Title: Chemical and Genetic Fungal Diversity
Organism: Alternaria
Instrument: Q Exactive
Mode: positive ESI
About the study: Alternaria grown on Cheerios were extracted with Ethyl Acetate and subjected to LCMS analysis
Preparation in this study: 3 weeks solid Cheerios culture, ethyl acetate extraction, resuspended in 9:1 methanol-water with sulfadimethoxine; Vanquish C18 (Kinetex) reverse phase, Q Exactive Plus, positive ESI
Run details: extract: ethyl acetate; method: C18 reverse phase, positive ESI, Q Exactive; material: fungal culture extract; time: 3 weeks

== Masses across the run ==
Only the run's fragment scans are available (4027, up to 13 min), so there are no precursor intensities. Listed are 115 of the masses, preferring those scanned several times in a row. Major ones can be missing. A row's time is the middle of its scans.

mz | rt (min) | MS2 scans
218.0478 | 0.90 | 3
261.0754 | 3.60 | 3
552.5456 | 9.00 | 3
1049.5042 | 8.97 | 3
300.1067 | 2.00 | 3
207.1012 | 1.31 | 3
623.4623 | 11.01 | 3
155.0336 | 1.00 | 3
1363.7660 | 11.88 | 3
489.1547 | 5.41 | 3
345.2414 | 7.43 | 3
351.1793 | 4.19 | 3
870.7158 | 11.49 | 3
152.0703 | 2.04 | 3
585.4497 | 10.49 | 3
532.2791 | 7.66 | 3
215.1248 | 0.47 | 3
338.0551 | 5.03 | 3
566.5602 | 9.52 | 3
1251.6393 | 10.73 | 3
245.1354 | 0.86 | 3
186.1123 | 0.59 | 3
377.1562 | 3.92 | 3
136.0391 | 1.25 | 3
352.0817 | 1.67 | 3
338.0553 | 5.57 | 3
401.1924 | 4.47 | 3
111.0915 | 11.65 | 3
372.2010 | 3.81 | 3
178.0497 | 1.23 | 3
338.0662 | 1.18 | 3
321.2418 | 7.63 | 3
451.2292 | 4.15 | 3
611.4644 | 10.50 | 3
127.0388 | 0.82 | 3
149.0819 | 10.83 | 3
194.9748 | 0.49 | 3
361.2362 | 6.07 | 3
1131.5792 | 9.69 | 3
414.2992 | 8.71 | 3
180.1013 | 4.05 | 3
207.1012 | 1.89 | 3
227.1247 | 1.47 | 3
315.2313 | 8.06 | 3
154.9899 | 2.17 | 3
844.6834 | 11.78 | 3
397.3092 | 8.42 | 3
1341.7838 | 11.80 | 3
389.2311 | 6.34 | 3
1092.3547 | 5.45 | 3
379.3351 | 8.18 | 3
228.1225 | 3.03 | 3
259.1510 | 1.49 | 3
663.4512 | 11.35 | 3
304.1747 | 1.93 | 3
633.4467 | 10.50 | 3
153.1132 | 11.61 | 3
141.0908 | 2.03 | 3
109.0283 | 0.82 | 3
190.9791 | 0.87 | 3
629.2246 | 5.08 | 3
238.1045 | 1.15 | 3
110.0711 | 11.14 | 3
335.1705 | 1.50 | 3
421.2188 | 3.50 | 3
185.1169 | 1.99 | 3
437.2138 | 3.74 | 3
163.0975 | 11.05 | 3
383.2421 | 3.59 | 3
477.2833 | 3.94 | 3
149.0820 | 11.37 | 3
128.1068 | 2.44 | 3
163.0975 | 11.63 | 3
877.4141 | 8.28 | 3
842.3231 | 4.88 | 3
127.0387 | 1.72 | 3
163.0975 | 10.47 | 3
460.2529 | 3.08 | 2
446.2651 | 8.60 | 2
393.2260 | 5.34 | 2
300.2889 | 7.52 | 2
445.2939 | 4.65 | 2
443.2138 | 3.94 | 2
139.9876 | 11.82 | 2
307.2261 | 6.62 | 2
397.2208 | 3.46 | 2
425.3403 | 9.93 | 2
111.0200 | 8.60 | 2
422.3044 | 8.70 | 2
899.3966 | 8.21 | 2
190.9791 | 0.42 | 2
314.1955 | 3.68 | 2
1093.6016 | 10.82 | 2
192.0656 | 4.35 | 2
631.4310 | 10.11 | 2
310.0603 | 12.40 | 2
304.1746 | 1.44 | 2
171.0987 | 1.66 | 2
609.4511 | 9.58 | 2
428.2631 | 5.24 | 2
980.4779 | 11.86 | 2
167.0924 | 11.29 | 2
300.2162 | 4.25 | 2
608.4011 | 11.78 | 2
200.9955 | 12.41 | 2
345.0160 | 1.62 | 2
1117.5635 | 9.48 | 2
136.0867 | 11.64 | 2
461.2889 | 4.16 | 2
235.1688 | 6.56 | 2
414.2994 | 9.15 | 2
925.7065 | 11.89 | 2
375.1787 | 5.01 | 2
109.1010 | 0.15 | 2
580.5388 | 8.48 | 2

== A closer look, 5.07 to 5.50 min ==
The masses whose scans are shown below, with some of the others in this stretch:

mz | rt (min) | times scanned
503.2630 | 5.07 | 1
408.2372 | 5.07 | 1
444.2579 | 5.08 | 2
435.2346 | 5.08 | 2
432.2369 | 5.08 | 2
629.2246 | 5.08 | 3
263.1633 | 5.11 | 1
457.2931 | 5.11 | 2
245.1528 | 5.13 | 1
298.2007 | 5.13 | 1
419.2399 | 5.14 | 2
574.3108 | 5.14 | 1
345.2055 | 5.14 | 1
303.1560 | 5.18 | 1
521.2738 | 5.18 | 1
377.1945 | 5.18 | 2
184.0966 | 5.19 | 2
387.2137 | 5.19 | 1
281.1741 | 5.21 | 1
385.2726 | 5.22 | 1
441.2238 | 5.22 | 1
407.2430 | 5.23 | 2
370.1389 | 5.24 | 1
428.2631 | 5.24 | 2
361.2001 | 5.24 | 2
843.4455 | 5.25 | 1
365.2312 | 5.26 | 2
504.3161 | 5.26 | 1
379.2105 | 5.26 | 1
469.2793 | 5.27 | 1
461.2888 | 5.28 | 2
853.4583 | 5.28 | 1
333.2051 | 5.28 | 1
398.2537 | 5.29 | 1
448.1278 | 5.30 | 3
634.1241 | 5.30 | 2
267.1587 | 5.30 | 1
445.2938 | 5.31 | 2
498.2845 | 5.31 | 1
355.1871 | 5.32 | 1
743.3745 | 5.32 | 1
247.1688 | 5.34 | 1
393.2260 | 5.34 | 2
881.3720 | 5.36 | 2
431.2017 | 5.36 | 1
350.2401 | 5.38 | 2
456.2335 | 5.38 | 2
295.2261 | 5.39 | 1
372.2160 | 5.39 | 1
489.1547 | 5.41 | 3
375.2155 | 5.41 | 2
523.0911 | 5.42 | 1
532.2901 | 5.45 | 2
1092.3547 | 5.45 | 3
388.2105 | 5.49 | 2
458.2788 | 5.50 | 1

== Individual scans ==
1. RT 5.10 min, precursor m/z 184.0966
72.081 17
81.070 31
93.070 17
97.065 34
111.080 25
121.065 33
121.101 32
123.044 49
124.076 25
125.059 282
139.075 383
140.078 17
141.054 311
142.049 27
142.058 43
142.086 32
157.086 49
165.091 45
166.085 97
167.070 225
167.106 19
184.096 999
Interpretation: C9H14NO3+; most likely C9H13NO3 as [M+H]+. No structure assigned.
Peak assignments: 184.096 = C9H14NO3+ (precursor); 167.070 = C9H11O3+ loss of NH3; 166.085 = C9H12NO2+ loss of H2O; 157.086 = C8H13O3+ loss of HCN; 142.086 = C7H12NO2+ loss of C2H2O; 142.049 = C6H8NO3+ loss of C3H6; 141.054 = C7H9O3+ loss of C2H5N; 139.075 = C8H11O2+ loss of CH3NO; 125.059 = C7H9O2+ loss of C2H5NO; 124.076 = C7H10NO+ loss of C2H4O2; 123.044 = C7H7O2+ loss of C2H7NO; 121.065 = C8H9O+ loss of CH5NO2; 111.080 = C7H11O+ loss of C2H3NO2; 97.065 = C6H9O+ loss of C3H5NO2; 93.070 = C7H9+ loss of C2H5NO3; 81.070 = C6H9+ loss of C3H5NO3; 72.081 = C4H10N+ loss of C5H4O3
Possible structures for C9H13NO3 [M+H]+ (probability): 3-Aipta, CC(=O)C1=C(O)C(C(C)C)NC1=O (19%); other (81%)

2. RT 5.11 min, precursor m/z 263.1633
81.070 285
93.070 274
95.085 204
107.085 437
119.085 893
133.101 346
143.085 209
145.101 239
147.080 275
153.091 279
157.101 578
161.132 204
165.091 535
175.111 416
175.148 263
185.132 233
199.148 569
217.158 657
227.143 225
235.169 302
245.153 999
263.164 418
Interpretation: Composition C16H23O3+; not identified further.
Peak assignments: 263.164 = C16H23O3+ (precursor); 245.153 = C16H21O2+ loss of H2O; 235.169 = C15H23O2+ loss of CO; 227.143 = C16H19O+ loss of 2 H2O; 217.158 = C15H21O+ loss of CH2O2; 199.148 = C15H19+ loss of CH2O2 + H2O; 185.132 = C14H17+ loss of C2H6O3; 175.148 = C13H19+ loss of C3H4O3; 175.111 = C12H15O+ loss of C4H8O2; 165.091 = C10H13O2+ loss of C6H10O; 161.132 = C12H17+ loss of C4H6O3; 157.101 = C12H13+ loss of C4H10O3; 153.091 = C9H13O2+ loss of C7H10O; 147.080 = C10H11O+ loss of C6H12O2; 145.101 = C11H13+ loss of C5H10O3; 143.085 = C11H11+ loss of C5H12O3; 133.101 = C10H13+ loss of C6H10O3; 119.085 = C9H11+ loss of C7H12O3; 107.085 = C8H11+ loss of C8H12O3; 95.085 = C7H11+ loss of C9H12O3; 93.070 = C7H9+ loss of C9H14O3; 81.070 = C6H9+ loss of C10H14O3

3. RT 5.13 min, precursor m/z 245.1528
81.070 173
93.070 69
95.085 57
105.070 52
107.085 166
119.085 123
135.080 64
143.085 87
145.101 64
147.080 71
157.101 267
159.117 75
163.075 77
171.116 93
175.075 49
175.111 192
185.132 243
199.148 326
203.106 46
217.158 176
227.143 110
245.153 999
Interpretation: Composition C16H21O2+; not identified further.
Peak assignments: 245.153 = C16H21O2+ (precursor); 227.143 = C16H19O+ loss of H2O; 217.158 = C15H21O+ loss of CO; 203.106 = C13H15O2+ loss of C3H6; 199.148 = C15H19+ loss of CH2O2; 185.132 = C14H17+ loss of C2H4O2; 175.111 = C12H15O+ loss of C4H6O; 175.075 = C11H11O2+ loss of C5H10; 171.116 = C13H15+ loss of C3H6O2; 163.075 = C10H11O2+ loss of C6H10; 159.117 = C12H15+ loss of C4H6O2; 157.101 = C12H13+ loss of C4H8O2; 147.080 = C10H11O+ loss of C6H10O; 145.101 = C11H13+ loss of C5H8O2; 143.085 = C11H11+ loss of C5H10O2; 135.080 = C9H11O+ loss of C7H10O; 119.085 = C9H11+ loss of C7H10O2; 107.085 = C8H11+ loss of C8H10O2; 105.070 = C8H9+ loss of C8H12O2; 95.085 = C7H11+ loss of C9H10O2; 93.070 = C7H9+ loss of C9H12O2; 81.070 = C6H9+ loss of C10H12O2

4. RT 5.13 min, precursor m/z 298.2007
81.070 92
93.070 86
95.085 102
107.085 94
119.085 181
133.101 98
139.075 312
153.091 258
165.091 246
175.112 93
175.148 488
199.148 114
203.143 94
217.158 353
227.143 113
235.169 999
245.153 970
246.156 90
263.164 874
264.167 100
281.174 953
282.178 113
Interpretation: Level 3: related to the [M+NH4]+ ion of Ambrosic acid, C=C(C(=O)O)C1CC2(C)C(=O)CCC23OC1CC3C, with +CH4 (+16.0313 Da). That gives C16H24O4 ([M+NH4]+). The link is tentative.
Peak assignments: 281.174 = C16H25O4+ loss of NH3; 263.164 = C16H23O3+ loss of H2O + NH3; 245.153 = C16H21O2+ loss of 2 H2O + NH3; 235.169 = C15H23O2+ loss of CH5NO2; 227.143 = C16H19O+; 217.158 = C15H21O+; 203.143 = C14H19O+; 199.148 = C15H19+; 175.148 = C13H19+ loss of C3H9NO4; 133.101 = C10H13+ loss of C6H15NO4; 119.085 = C9H11+ loss of C7H17NO4; 107.085 = C8H11+ loss of C8H17NO4; 81.070 = C6H9+

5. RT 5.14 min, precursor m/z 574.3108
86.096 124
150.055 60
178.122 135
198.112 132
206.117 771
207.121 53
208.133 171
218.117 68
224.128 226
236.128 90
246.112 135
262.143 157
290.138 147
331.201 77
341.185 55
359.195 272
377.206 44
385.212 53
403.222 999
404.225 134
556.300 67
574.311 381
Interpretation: Ion C30H44N3O8+; neutral C30H43N3O8, RDBE 11; structure open.
Peak assignments: 574.311 = C30H44N3O8+ (precursor); 556.300 = C30H42N3O7+ loss of H2O; 403.222 = C22H31N2O5+ loss of C8H13NO3; 385.212 = C22H29N2O4+ loss of C8H15NO4; 377.206 = C20H29N2O5+ loss of C10H15NO3; 359.195 = C20H27N2O4+; 341.185 = C20H25N2O3+; 331.201 = C19H27N2O3+; 290.138 = C16H20NO4+; 262.143 = C15H20NO3+; 246.112 = C14H16NO3+; 236.128 = C13H18NO3+; 224.128 = C12H18NO3+; 218.117 = C13H16NO2+; 208.133 = C12H18NO2+; 206.117 = C12H16NO2+; 198.112 = C10H16NO3+; 178.122 = C11H16NO+; 150.055 = C8H8NO2+; 86.096 = C5H12N+

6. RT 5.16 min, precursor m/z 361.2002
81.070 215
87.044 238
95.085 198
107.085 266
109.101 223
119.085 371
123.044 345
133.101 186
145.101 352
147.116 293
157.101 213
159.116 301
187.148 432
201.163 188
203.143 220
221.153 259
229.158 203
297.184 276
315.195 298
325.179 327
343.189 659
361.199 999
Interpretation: Composition C21H29O5+; not identified further.
Peak assignments: 361.199 = C21H29O5+ (precursor); 343.189 = C21H27O4+ loss of H2O; 325.179 = C21H25O3+ loss of 2 H2O; 315.195 = C20H27O3+ loss of CH2O2; 297.184 = C20H25O2+ loss of CH2O2 + H2O; 229.158 = C16H21O+ loss of C5H8O4; 221.153 = C14H21O2+ loss of C7H8O3; 203.143 = C14H19O+ loss of C7H10O4; 201.163 = C15H21+ loss of C6H8O5; 187.148 = C14H19+ loss of C7H10O5; 159.116 = C12H15+; 157.101 = C12H13+; 147.116 = C11H15+; 145.101 = C11H13+; 133.101 = C10H13+; 123.044 = C7H7O2+; 119.085 = C9H11+; 109.101 = C8H13+; 107.085 = C8H11+; 95.085 = C7H11+; 87.044 = C4H7O2+; 81.070 = C6H9+

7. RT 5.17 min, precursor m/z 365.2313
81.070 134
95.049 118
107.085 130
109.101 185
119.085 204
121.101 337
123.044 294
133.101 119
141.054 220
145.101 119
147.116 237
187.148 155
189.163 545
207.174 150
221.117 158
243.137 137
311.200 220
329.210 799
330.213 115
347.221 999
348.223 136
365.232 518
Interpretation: Composition C21H33O5+; not identified further.
Peak assignments: 365.232 = C21H33O5+ (precursor); 347.221 = C21H31O4+ loss of H2O; 329.210 = C21H29O3+ loss of 2 H2O; 311.200 = C21H27O2+ loss of 3 H2O; 221.117 = C13H17O3+ loss of C8H16O2; 207.174 = C14H23O+ loss of C7H10O4; 189.163 = C14H21+ loss of C7H12O5; 187.148 = C14H19+ loss of C7H14O5; 147.116 = C11H15+; 145.101 = C11H13+; 141.054 = C7H9O3+; 133.101 = C10H13+; 123.044 = C7H7O2+; 119.085 = C9H11+; 109.101 = C8H13+; 107.085 = C8H11+; 95.049 = C6H7O+; 81.070 = C6H9+

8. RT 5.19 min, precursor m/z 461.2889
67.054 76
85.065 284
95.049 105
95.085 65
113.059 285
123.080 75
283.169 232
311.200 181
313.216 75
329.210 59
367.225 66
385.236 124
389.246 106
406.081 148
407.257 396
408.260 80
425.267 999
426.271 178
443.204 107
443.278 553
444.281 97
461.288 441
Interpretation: Composition C27H41O6+; not identified further.
Peak assignments: 461.288 = C27H41O6+ (precursor); 443.278 = C27H39O5+ loss of H2O; 425.267 = C27H37O4+ loss of 2 H2O; 407.257 = C27H35O3+ loss of 3 H2O; 389.246 = C27H33O2+; 385.236 = C24H33O4+ loss of C3H8O2; 367.225 = C24H31O3+; 329.210 = C21H29O3+ loss of C6H12O3; 313.216 = C21H29O2+ loss of C6H12O4; 311.200 = C21H27O2+ loss of C6H14O4; 283.169 = C19H23O2+ loss of C8H18O4; 123.080 = C8H11O+; 113.059 = C6H9O2+; 95.085 = C7H11+; 95.049 = C6H7O+; 85.065 = C5H9O+; 67.054 = C5H7+

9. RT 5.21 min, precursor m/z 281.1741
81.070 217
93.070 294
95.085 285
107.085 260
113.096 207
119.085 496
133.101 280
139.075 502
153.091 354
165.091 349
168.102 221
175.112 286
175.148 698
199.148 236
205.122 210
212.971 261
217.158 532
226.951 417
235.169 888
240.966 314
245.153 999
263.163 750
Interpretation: C16H25O4+; most likely C16H24O4 as [M+H]+. No structure assigned.
Peak assignments: 263.163 = C16H23O3+ loss of H2O; 245.153 = C16H21O2+ loss of 2 H2O; 235.169 = C15H23O2+ loss of CH2O2; 217.158 = C15H21O+ loss of CH2O2 + H2O; 205.122 = C13H17O2+ loss of C3H8O2; 199.148 = C15H19+; 175.148 = C13H19+ loss of C3H6O4; 175.112 = C12H15O+ loss of C4H10O3; 165.091 = C10H13O2+ loss of C6H12O2; 153.091 = C9H13O2+ loss of C7H12O2; 139.075 = C8H11O2+ loss of C8H14O2; 133.101 = C10H13+ loss of C6H12O4; 119.085 = C9H11+ loss of C7H14O4; 113.096 = C7H13O+ loss of C9H12O3; 107.085 = C8H11+ loss of C8H14O4; 95.085 = C7H11+ loss of C9H14O4; 93.070 = C7H9+ loss of C9H16O4; 81.070 = C6H9+
Possible structures for C16H24O4 [M+H]+ (probability): CC1CCCC=CC2CC(O)CC2C(O)C=CC(=O)O1 (24%); CC12CCC3C(C)(C(=O)O)CCCC3(C)C1CC(=O)O2 (3%); other (73%)

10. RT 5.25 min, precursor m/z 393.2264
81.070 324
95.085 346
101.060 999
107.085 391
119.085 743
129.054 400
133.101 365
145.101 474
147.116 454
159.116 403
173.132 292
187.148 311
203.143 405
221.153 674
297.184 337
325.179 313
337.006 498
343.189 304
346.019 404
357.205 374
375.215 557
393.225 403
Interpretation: Composition C22H33O6+; not identified further.
Peak assignments: 393.225 = C22H33O6+ (precursor); 375.215 = C22H31O5+ loss of H2O; 357.205 = C22H29O4+ loss of 2 H2O; 343.189 = C21H27O4+; 325.179 = C21H25O3+; 297.184 = C20H25O2+; 221.153 = C14H21O2+ loss of C8H12O4; 203.143 = C14H19O+ loss of C8H14O5; 187.148 = C14H19+; 173.132 = C13H17+; 159.116 = C12H15+; 147.116 = C11H15+; 145.101 = C11H13+; 133.101 = C10H13+; 129.054 = C6H9O3+; 119.085 = C9H11+; 107.085 = C8H11+; 101.060 = C5H9O2+; 95.085 = C7H11+; 81.070 = C6H9+

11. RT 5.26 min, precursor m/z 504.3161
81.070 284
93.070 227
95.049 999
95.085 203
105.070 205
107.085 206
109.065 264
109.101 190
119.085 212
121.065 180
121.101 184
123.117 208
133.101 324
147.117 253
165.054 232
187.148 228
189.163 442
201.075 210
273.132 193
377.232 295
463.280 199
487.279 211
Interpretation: C25H46NO9+; most likely C25H42O9 as [M+NH4]+. No structure assigned. This ion alone may not settle the call.
Peak assignments: 377.232 = C22H33O5+; 273.132 = C13H21O6+; 201.075 = C9H13O5+; 189.163 = C14H21+; 187.148 = C14H19+; 165.054 = C9H9O3+; 147.117 = C11H15+; 133.101 = C10H13+; 123.117 = C9H15+; 121.065 = C8H9O+; 119.085 = C9H11+; 109.101 = C8H13+; 109.065 = C7H9O+; 107.085 = C8H11+; 105.070 = C8H9+; 95.085 = C7H11+; 95.049 = C6H7O+; 93.070 = C7H9+; 81.070 = C6H9+

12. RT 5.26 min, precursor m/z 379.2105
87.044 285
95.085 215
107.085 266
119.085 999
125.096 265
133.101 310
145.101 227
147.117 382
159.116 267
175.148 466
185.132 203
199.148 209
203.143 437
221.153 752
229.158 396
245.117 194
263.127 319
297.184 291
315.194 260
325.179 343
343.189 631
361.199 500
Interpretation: Composition C21H31O6+; not identified further.
Peak assignments: 361.199 = C21H29O5+ loss of H2O; 343.189 = C21H27O4+ loss of 2 H2O; 325.179 = C21H25O3+ loss of 3 H2O; 315.194 = C20H27O3+ loss of CH2O2 + H2O; 297.184 = C20H25O2+; 263.127 = C15H19O4+ loss of C6H12O2; 245.117 = C15H17O3+ loss of C6H14O3; 229.158 = C16H21O+ loss of C5H10O5; 221.153 = C14H21O2+ loss of C7H10O4; 203.143 = C14H19O+ loss of C7H12O5; 199.148 = C15H19+ loss of C6H12O6; 185.132 = C14H17+ loss of C7H14O6; 175.148 = C13H19+; 159.116 = C12H15+; 147.117 = C11H15+; 145.101 = C11H13+; 133.101 = C10H13+; 125.096 = C8H13O+; 119.085 = C9H11+; 107.085 = C8H11+; 95.085 = C7H11+; 87.044 = C4H7O2+

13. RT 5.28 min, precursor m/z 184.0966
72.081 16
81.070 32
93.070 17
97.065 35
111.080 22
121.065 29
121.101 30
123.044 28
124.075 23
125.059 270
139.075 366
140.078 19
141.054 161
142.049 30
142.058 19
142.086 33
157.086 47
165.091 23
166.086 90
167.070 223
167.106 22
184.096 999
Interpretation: C9H14NO3+; most likely C9H13NO3 as [M+H]+. No structure assigned.
Peak assignments: 184.096 = C9H14NO3+ (precursor); 167.070 = C9H11O3+ loss of NH3; 166.086 = C9H12NO2+ loss of H2O; 157.086 = C8H13O3+ loss of HCN; 142.086 = C7H12NO2+ loss of C2H2O; 142.049 = C6H8NO3+ loss of C3H6; 141.054 = C7H9O3+ loss of C2H5N; 139.075 = C8H11O2+ loss of CH3NO; 125.059 = C7H9O2+ loss of C2H5NO; 124.075 = C7H10NO+ loss of C2H4O2; 123.044 = C7H7O2+ loss of C2H7NO; 121.065 = C8H9O+ loss of CH5NO2; 111.080 = C7H11O+ loss of C2H3NO2; 97.065 = C6H9O+ loss of C3H5NO2; 93.070 = C7H9+ loss of C2H5NO3; 81.070 = C6H9+ loss of C3H5NO3; 72.081 = C4H10N+ loss of C5H4O3
Possible structures for C9H13NO3 [M+H]+ (probability): 3-Aipta, CC(=O)C1=C(O)C(C(C)C)NC1=O (15%); other (85%)

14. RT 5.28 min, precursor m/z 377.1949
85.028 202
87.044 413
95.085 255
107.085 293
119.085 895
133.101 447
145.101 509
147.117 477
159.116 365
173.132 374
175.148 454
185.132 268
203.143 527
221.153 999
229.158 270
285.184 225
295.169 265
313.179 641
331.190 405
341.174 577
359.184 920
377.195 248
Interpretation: Composition C21H29O6+; not identified further.
Peak assignments: 377.195 = C21H29O6+ (precursor); 359.184 = C21H27O5+ loss of H2O; 341.174 = C21H25O4+ loss of 2 H2O; 331.190 = C20H27O4+ loss of CH2O2; 313.179 = C20H25O3+ loss of CH2O2 + H2O; 295.169 = C20H23O2+; 285.184 = C19H25O2+ loss of C2H4O4; 229.158 = C16H21O+ loss of C5H8O5; 221.153 = C14H21O2+ loss of C7H8O4; 203.143 = C14H19O+ loss of C7H10O5; 185.132 = C14H17+ loss of C7H12O6; 175.148 = C13H19+; 173.132 = C13H17+; 159.116 = C12H15+; 147.117 = C11H15+; 145.101 = C11H13+; 133.101 = C10H13+; 119.085 = C9H11+; 107.085 = C8H11+; 95.085 = C7H11+; 87.044 = C4H7O2+; 85.028 = C4H5O2+

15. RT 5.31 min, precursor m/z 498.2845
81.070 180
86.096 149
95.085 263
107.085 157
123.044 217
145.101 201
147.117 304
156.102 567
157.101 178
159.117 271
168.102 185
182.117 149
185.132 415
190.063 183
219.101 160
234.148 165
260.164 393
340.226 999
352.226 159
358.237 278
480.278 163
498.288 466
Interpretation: Composition C29H40NO6+; not identified further.
Peak assignments: 498.288 = C29H40NO6+ (precursor); 358.237 = C22H32NO3+ loss of C7H8O3; 352.226 = C23H30NO2+ loss of C6H10O4; 340.226 = C22H30NO2+ loss of C7H10O4; 260.164 = C16H22NO2+; 234.148 = C14H20NO2+; 219.101 = C13H15O3+; 190.063 = C11H10O3+•; 185.132 = C14H17+; 182.117 = C10H16NO2+; 168.102 = C9H14NO2+; 159.117 = C12H15+; 157.101 = C12H13+; 156.102 = C8H14NO2+; 147.117 = C11H15+; 145.101 = C11H13+; 123.044 = C7H7O2+; 107.085 = C8H11+; 95.085 = C7H11+; 86.096 = C5H12N+; 81.070 = C6H9+

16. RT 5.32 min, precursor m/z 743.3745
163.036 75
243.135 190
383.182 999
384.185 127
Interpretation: Best ion formula, uncertain: C42H56NaO10+. Class: Naphthopyrans.
Peak assignments: 383.182 = C21H28NaO5+; 243.135 = C14H20NaO2+; 163.036 = C7H8NaO3+

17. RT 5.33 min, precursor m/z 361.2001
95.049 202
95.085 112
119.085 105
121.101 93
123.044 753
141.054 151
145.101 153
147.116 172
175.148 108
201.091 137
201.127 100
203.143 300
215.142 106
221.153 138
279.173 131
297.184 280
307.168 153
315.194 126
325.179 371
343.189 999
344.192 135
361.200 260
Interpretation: Composition C21H29O5+; not identified further. Class: Prenol lipids.
Peak assignments: 361.200 = C21H29O5+ (precursor); 343.189 = C21H27O4+ loss of H2O; 325.179 = C21H25O3+ loss of 2 H2O; 315.194 = C20H27O3+ loss of CH2O2; 307.168 = C21H23O2+ loss of 3 H2O; 297.184 = C20H25O2+ loss of CH2O2 + H2O; 279.173 = C20H23O+; 221.153 = C14H21O2+ loss of C7H8O3; 215.142 = C15H19O+ loss of C6H10O4; 203.143 = C14H19O+ loss of C7H10O4; 201.127 = C14H17O+ loss of C7H12O4; 201.091 = C13H13O2+ loss of C8H16O3; 175.148 = C13H19+ loss of C8H10O5; 147.116 = C11H15+; 145.101 = C11H13+; 141.054 = C7H9O3+; 123.044 = C7H7O2+; 119.085 = C9H11+; 95.085 = C7H11+; 95.049 = C6H7O+

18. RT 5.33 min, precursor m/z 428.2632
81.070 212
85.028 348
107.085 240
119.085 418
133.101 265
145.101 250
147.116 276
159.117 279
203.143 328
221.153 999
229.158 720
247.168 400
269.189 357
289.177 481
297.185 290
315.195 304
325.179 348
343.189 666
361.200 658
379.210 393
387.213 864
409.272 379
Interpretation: C22H38NO7+; most likely C22H34O7 as [M+NH4]+. No structure assigned.
Peak assignments: 379.210 = C21H31O6+; 361.200 = C21H29O5+; 343.189 = C21H27O4+; 325.179 = C21H25O3+; 315.195 = C20H27O3+; 297.185 = C20H25O2+; 269.189 = C19H25O+; 229.158 = C16H21O+; 221.153 = C14H21O2+; 203.143 = C14H19O+; 159.117 = C12H15+; 147.116 = C11H15+; 145.101 = C11H13+; 133.101 = C10H13+; 119.085 = C9H11+; 107.085 = C8H11+; 85.028 = C4H5O2+; 81.070 = C6H9+

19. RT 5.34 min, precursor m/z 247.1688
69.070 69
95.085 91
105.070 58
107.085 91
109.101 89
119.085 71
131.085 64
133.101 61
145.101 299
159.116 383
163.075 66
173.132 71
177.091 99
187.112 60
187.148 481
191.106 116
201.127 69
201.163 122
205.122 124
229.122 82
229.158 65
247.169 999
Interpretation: Composition C16H23O2+; not identified further.
Peak assignments: 247.169 = C16H23O2+ (precursor); 229.158 = C16H21O+ loss of H2O; 205.122 = C13H17O2+ loss of C3H6; 201.163 = C15H21+ loss of CH2O2; 201.127 = C14H17O+ loss of C2H6O; 191.106 = C12H15O2+ loss of C4H8; 187.148 = C14H19+ loss of C2H4O2; 187.112 = C13H15O+ loss of C3H8O; 177.091 = C11H13O2+ loss of C5H10; 173.132 = C13H17+ loss of C3H6O2; 163.075 = C10H11O2+ loss of C6H12; 159.116 = C12H15+ loss of C4H8O2; 145.101 = C11H13+ loss of C5H10O2; 133.101 = C10H13+ loss of C6H10O2; 131.085 = C10H11+ loss of C6H12O2; 119.085 = C9H11+ loss of C7H12O2; 109.101 = C8H13+ loss of C8H10O2; 107.085 = C8H11+ loss of C8H12O2; 105.070 = C8H9+ loss of C8H14O2; 95.085 = C7H11+ loss of C9H12O2; 69.070 = C5H9+ loss of C11H14O2

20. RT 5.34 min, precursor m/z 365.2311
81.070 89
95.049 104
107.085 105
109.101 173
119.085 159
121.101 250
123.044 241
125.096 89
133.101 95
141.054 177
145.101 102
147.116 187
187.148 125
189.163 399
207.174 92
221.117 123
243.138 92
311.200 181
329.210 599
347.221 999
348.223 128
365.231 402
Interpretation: Composition C21H33O5+; not identified further.
Peak assignments: 365.231 = C21H33O5+ (precursor); 347.221 = C21H31O4+ loss of H2O; 329.210 = C21H29O3+ loss of 2 H2O; 311.200 = C21H27O2+ loss of 3 H2O; 221.117 = C13H17O3+ loss of C8H16O2; 207.174 = C14H23O+ loss of C7H10O4; 189.163 = C14H21+ loss of C7H12O5; 187.148 = C14H19+ loss of C7H14O5; 147.116 = C11H15+; 145.101 = C11H13+; 141.054 = C7H9O3+; 133.101 = C10H13+; 125.096 = C8H13O+; 123.044 = C7H7O2+; 119.085 = C9H11+; 109.101 = C8H13+; 107.085 = C8H11+; 95.049 = C6H7O+; 81.070 = C6H9+

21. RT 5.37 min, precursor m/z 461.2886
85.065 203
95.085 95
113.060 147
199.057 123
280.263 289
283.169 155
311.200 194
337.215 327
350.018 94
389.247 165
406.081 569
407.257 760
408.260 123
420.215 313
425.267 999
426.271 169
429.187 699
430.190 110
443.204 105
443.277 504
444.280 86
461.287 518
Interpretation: C27H41O6+; most likely C27H40O6 as [M+H]+. No structure assigned.
Peak assignments: 461.287 = C27H41O6+ (precursor); 443.277 = C27H39O5+ loss of H2O; 425.267 = C27H37O4+ loss of 2 H2O; 407.257 = C27H35O3+ loss of 3 H2O; 389.247 = C27H33O2+; 311.200 = C21H27O2+ loss of C6H14O4; 283.169 = C19H23O2+ loss of C8H18O4; 113.060 = C6H9O2+; 95.085 = C7H11+; 85.065 = C5H9O+

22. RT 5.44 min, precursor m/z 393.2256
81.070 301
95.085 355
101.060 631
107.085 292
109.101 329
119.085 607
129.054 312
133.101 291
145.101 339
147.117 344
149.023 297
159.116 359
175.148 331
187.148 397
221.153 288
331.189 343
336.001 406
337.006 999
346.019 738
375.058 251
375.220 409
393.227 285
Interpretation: C22H33O6+; most likely C22H32O6 as [M+H]+. No structure assigned.
Peak assignments: 393.227 = C22H33O6+ (precursor); 331.189 = C20H27O4+ loss of C2H6O2; 221.153 = C14H21O2+ loss of C8H12O4; 187.148 = C14H19+; 175.148 = C13H19+; 159.116 = C12H15+; 149.023 = C8H5O3+; 147.117 = C11H15+; 145.101 = C11H13+; 133.101 = C10H13+; 129.054 = C6H9O3+; 119.085 = C9H11+; 109.101 = C8H13+; 107.085 = C8H11+; 101.060 = C5H9O2+; 95.085 = C7H11+; 81.070 = C6H9+
Possible structures for C22H32O6 [M+H]+ (probability): Epoxyphomalin C, C=C1C(O)C(O)C2(CC3C(C)=CCC4C(C)(C(=O)O)CCCC34C)OC2C1O (14%); other (86%)

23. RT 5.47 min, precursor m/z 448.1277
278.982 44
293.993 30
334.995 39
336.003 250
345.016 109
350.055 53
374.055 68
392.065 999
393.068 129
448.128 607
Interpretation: Reads as metal adduct ion.

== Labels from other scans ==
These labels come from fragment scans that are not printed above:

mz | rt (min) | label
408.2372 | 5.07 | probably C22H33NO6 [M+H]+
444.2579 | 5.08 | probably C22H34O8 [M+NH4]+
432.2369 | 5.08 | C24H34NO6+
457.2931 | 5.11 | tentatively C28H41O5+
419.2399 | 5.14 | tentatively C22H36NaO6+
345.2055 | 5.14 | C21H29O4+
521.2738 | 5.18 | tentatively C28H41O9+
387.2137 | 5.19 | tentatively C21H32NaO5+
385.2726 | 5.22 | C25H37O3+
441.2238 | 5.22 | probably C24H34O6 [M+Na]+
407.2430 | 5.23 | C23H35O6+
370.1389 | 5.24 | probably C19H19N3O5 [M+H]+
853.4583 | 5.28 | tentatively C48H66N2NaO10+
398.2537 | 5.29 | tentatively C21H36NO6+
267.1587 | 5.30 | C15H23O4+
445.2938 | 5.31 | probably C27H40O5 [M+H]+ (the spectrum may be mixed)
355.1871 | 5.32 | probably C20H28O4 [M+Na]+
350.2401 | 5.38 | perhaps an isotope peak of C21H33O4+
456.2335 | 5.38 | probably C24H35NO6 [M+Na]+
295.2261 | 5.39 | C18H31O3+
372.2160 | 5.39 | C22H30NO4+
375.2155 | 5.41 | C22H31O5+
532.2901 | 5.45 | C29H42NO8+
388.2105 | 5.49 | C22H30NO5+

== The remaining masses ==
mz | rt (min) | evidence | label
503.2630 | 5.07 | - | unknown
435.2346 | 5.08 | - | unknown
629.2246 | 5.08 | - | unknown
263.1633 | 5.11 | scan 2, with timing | probably [M+H-H2O]+ of the molecule that gives 298.2007 (C16H24O4)
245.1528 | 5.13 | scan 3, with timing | probably [M+H-2H2O]+ of the molecule that gives 298.2007 (C16H24O4)
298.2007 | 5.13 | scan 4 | probably C16H24O4 [M+NH4]+
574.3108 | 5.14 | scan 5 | C30H44N3O8+
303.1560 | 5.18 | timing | probably [M+Na]+ of the molecule that gives 281.1741 (C16H24O4)
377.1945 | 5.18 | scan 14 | C21H29O6+
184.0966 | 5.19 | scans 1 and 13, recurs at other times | probably C9H13NO3 [M+H]+ (perhaps background, or a peak's tail)
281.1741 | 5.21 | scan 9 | probably C16H24O4 [M+H]+
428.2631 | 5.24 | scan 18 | probably C22H34O7 [M+NH4]+
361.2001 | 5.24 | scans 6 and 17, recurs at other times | C21H29O5+ (perhaps background, or a peak's tail)
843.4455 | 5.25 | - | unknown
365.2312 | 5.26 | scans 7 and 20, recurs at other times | C21H33O5+ (perhaps background, or a peak's tail)
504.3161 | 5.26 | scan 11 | probably C25H42O9 [M+NH4]+
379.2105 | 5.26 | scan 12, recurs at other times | C21H31O6+ (perhaps background, or a peak's tail)
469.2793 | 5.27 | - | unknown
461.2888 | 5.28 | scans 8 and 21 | probably C27H40O6 [M+H]+
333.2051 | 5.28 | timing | probably [M+H]+ of the molecule that gives 355.1871 (C20H28O4)
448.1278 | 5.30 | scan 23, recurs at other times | probably a metal adduct ion (perhaps background, or a peak's tail)
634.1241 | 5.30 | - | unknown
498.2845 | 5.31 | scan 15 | C29H40NO6+
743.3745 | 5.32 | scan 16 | tentatively C42H56NaO10+
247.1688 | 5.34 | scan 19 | C16H23O2+
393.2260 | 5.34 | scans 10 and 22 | probably C22H32O6 [M+H]+
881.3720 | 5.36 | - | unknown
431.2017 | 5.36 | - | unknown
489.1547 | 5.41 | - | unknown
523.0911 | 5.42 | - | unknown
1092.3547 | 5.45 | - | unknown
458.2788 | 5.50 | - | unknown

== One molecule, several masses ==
- At 5.13 min, 3 masses probably come from one molecule, C16H24O4: 298.2007 [M+NH4]+, 263.1633 [M+H-H2O]+ and 245.1528 [M+H-2H2O]+.
- At 5.21 min, 2 masses probably come from one molecule, C16H24O4: 281.1741 [M+H]+ and 303.1560 [M+Na]+.
- At 5.32 min, 2 masses probably come from one molecule, C20H28O4: 355.1871 [M+Na]+ and 333.2051 [M+H]+.